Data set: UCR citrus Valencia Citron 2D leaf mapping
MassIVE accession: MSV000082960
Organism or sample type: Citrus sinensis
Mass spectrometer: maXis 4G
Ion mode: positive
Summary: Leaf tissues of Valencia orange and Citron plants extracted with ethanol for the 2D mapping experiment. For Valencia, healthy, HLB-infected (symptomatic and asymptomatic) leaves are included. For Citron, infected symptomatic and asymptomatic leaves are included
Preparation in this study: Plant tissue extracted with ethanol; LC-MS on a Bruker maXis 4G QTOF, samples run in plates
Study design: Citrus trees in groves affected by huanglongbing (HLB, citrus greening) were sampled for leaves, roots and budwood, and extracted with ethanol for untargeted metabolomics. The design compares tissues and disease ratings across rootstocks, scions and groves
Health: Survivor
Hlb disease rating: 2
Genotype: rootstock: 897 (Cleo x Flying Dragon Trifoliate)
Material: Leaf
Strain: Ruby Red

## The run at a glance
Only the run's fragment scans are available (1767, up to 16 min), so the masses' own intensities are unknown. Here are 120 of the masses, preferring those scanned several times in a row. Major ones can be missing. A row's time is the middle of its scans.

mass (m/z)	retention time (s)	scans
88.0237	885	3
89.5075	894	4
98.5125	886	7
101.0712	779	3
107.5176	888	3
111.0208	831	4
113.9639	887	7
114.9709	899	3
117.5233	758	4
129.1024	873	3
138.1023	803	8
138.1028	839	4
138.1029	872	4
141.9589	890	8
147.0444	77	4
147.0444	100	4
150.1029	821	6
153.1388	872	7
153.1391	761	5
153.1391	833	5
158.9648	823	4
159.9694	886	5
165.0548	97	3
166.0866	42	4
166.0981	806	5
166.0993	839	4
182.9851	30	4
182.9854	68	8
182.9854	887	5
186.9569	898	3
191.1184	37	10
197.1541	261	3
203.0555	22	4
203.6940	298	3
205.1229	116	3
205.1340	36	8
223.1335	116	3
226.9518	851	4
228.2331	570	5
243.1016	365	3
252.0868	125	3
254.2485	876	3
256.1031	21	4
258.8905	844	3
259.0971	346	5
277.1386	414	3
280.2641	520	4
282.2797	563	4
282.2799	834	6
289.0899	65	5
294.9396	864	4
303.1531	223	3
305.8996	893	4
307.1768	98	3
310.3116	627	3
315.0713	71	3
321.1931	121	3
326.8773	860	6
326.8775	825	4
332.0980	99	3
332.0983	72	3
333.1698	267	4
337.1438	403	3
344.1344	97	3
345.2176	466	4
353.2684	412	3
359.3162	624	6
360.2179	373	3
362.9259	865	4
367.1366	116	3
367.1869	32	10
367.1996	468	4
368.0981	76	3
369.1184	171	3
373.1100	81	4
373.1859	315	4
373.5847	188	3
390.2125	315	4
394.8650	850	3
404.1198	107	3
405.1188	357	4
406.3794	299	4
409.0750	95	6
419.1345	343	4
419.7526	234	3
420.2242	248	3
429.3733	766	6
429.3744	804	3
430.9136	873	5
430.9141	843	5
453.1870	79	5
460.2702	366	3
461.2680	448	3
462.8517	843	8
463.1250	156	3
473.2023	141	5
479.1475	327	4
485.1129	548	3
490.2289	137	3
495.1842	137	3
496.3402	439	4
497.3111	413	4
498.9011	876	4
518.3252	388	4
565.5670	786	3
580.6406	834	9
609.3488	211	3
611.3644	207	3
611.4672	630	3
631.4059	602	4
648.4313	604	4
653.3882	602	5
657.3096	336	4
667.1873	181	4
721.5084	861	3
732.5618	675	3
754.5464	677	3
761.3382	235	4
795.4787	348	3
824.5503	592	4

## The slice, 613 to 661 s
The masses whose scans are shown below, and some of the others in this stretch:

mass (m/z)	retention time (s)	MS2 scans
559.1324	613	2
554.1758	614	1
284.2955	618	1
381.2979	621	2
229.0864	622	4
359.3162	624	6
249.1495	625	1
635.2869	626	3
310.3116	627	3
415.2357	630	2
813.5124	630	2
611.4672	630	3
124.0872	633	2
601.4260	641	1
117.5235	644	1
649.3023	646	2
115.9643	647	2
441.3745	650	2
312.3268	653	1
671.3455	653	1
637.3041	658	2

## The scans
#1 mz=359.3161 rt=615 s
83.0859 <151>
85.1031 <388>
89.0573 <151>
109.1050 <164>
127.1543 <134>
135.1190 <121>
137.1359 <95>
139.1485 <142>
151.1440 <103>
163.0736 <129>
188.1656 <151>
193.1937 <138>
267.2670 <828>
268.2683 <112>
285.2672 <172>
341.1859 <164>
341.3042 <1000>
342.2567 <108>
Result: Composition C21H43O4+; not identified further.

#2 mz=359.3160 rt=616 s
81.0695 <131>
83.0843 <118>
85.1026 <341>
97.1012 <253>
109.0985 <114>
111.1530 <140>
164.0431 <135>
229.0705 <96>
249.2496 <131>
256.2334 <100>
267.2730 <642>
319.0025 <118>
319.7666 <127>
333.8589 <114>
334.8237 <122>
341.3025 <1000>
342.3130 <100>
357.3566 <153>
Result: Composition C21H43O4+; not identified further.

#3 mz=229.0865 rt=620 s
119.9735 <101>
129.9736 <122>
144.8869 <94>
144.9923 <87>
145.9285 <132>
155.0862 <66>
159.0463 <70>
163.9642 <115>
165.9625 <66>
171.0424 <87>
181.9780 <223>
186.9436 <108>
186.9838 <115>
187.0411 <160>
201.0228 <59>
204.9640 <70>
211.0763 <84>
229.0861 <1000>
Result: Composition C14H13O3+; not identified further. A better scan would help confirm this. Much of the strong signal is not assigned to this ion.

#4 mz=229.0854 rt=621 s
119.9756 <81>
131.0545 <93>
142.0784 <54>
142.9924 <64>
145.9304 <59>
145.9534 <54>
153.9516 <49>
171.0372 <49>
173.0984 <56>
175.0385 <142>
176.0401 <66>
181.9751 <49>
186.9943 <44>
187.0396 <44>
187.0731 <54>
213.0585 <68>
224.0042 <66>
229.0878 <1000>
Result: Composition C14H13O3+; not identified further. A better scan would help confirm this.

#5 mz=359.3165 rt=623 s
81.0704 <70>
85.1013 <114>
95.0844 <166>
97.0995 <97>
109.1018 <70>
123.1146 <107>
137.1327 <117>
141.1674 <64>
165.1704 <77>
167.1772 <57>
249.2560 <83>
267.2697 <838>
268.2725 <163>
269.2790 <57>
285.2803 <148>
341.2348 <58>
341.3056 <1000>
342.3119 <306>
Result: Likely the lipid MG 18:0 (C21H42O4, [M+H]+). Estimated probability 0.75.
Annotated peaks: 81.0704: C6H9+ | 85.1013: C6H13+ | 109.1018: C8H13+ | 137.1327: C10H17+ | 267.2697: C18H35O+ (C3H8O3 lost) | 285.2803: C18H37O2+ (C3H6O2 lost) | 341.3056: C21H41O3+ (H2O lost)

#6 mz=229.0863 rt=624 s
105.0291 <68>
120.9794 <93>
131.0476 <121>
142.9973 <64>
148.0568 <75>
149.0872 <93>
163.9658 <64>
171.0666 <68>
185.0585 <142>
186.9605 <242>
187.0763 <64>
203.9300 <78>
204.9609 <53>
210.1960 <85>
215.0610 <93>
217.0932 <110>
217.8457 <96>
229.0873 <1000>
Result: Composition C14H13O3+; not identified further. A better scan would help confirm this.

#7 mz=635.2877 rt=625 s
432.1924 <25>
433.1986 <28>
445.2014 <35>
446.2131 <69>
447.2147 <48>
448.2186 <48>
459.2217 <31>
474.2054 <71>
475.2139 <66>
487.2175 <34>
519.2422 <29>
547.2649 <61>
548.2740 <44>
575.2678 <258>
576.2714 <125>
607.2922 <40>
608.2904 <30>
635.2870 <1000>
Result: C37H39N4O6+; most likely C37H38N4O6 as [M+H]+. No structure assigned.

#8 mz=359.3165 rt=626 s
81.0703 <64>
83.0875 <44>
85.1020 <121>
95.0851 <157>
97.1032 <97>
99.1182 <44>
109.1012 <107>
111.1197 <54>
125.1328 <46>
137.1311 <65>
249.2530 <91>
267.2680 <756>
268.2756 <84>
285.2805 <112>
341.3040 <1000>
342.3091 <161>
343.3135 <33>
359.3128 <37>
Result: Likely the lipid MG 18:0 (C21H42O4, [M+H]+).

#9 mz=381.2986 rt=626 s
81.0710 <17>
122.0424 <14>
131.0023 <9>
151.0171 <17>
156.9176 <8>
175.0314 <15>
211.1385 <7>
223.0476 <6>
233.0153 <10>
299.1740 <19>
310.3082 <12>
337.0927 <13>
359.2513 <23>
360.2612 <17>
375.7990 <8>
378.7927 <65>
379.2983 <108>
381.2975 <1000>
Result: Comes out with scan 5, and the two masses fit one molecule, C21H42O4, as [M+H]+ there and [M+Na]+ here. So this ion is probably C21H42NaO4+.

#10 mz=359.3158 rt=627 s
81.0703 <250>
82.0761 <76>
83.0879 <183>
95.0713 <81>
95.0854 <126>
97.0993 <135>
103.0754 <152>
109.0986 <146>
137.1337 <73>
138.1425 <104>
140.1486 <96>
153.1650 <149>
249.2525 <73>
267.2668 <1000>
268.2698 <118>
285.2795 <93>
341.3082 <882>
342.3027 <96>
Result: C21H43O4+; most likely C21H42O4 as [M+H]+. No structure assigned.

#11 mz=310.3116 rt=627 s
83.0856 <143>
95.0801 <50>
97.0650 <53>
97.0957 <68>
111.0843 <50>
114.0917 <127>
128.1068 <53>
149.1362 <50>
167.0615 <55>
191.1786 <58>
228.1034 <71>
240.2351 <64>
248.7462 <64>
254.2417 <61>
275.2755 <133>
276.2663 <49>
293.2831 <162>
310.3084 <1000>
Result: Mass differences fit H2O + NH3 to 275.2755. By mass alone: 114.0917 C6H12NO+, 97.0650 C6H9O+, 83.0856 C6H11+.

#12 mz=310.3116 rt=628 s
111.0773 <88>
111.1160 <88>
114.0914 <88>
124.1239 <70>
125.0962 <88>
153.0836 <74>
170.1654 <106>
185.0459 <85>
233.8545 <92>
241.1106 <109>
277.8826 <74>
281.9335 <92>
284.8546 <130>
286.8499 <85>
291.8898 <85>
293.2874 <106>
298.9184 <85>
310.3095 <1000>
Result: Best ion formula, uncertain: C20H40NO+. A better scan would help confirm this.

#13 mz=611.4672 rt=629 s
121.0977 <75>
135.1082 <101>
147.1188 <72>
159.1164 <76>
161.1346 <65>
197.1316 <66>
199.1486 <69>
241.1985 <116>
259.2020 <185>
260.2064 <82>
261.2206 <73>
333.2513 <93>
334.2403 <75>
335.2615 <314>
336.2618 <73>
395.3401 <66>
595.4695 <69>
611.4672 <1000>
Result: Best ion formula, uncertain: C39H63O5+. A better scan would help confirm this.

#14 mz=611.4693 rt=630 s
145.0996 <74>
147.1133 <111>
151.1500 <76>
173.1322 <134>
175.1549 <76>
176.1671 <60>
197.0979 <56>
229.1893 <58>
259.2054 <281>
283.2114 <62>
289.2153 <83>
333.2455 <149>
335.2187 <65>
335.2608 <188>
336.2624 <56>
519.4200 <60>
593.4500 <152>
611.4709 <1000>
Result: Best ion formula, uncertain: C39H63O5+. A better scan would help confirm this.

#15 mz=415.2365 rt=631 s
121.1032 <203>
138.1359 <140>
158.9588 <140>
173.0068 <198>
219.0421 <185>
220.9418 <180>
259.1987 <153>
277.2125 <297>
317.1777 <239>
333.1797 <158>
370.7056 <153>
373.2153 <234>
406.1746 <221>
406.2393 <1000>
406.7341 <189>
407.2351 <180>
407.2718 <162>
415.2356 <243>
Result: Unassigned.

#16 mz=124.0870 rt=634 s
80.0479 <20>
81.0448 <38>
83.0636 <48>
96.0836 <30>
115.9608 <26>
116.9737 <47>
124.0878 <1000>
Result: Best ion formula, uncertain: C6H10N3+.

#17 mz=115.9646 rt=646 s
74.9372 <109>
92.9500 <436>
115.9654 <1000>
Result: Reads as inorganic or metal-containing ion. A better scan would help confirm this. Estimated probability 0.78.

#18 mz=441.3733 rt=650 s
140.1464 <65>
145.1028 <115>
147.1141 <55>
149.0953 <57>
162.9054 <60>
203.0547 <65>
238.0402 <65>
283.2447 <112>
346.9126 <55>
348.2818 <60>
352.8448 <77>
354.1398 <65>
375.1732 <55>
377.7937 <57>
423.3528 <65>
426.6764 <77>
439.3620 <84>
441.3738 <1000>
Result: Best ion formula, uncertain: C30H49O2+. A better scan would help confirm this.

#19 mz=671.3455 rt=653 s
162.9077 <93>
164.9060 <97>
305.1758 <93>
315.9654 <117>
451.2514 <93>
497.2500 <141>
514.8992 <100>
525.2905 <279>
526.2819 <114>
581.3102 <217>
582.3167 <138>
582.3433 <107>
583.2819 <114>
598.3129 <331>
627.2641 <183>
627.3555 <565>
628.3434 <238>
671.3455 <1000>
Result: Mass differences fit CO2 to 627.3555.

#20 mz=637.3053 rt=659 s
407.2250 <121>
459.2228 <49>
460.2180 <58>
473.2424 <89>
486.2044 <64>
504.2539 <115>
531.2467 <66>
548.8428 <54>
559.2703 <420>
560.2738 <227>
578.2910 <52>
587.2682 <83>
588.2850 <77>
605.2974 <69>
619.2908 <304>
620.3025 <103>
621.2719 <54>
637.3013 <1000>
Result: Best ion formula, uncertain: C37H41N4O6+. A better scan would help confirm this. Estimated probability 0.79.
Annotated peaks: 459.2228: C23H31N4O6+ | 486.2044: C28H28N3O5+ | 504.2539: C34H34NO3+ | 559.2703: C35H35N4O3+ (C2H6O3 lost) | 587.2682: C36H35N4O4+ | 619.2908: C37H39N4O5+ (H2O lost) | 620.3025: C37H40N4O5+• | 621.2719: C36H37N4O6+ (CH4 lost) | 637.3013: precursor

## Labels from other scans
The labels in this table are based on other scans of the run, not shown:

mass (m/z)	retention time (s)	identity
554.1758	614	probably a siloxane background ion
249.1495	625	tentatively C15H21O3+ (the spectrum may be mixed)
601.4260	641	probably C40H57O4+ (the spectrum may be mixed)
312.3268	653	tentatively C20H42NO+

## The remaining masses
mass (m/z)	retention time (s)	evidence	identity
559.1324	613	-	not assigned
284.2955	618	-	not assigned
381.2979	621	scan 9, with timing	probably [M+Na]+ of the molecule that gives 359.3162 (likely MG 18:0)
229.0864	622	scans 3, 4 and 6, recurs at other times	probably C14H13O3+ (the spectrum may be mixed) (perhaps background, or a peak's tail)
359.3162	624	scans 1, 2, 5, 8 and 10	likely MG 18:0, C21H42O4 [M+H]+
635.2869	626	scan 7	probably C37H38N4O6 [M+H]+
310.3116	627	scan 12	tentatively C20H40NO+
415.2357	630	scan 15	not assigned
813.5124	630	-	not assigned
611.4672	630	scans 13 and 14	tentatively C39H63O5+
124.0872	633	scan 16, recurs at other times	tentatively C6H10N3+ (perhaps background, or a peak's tail)
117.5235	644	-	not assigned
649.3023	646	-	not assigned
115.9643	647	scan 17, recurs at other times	probably an inorganic or metal-containing ion (perhaps background, or a peak's tail)
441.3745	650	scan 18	tentatively C30H49O2+
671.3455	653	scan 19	not assigned
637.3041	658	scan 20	tentatively C37H41N4O6+

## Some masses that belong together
- At 624 s, 2 masses probably come from one molecule, likely MG 18:0 (C21H42O4): 359.3162 [M+H]+ and 381.2979 [M+Na]+.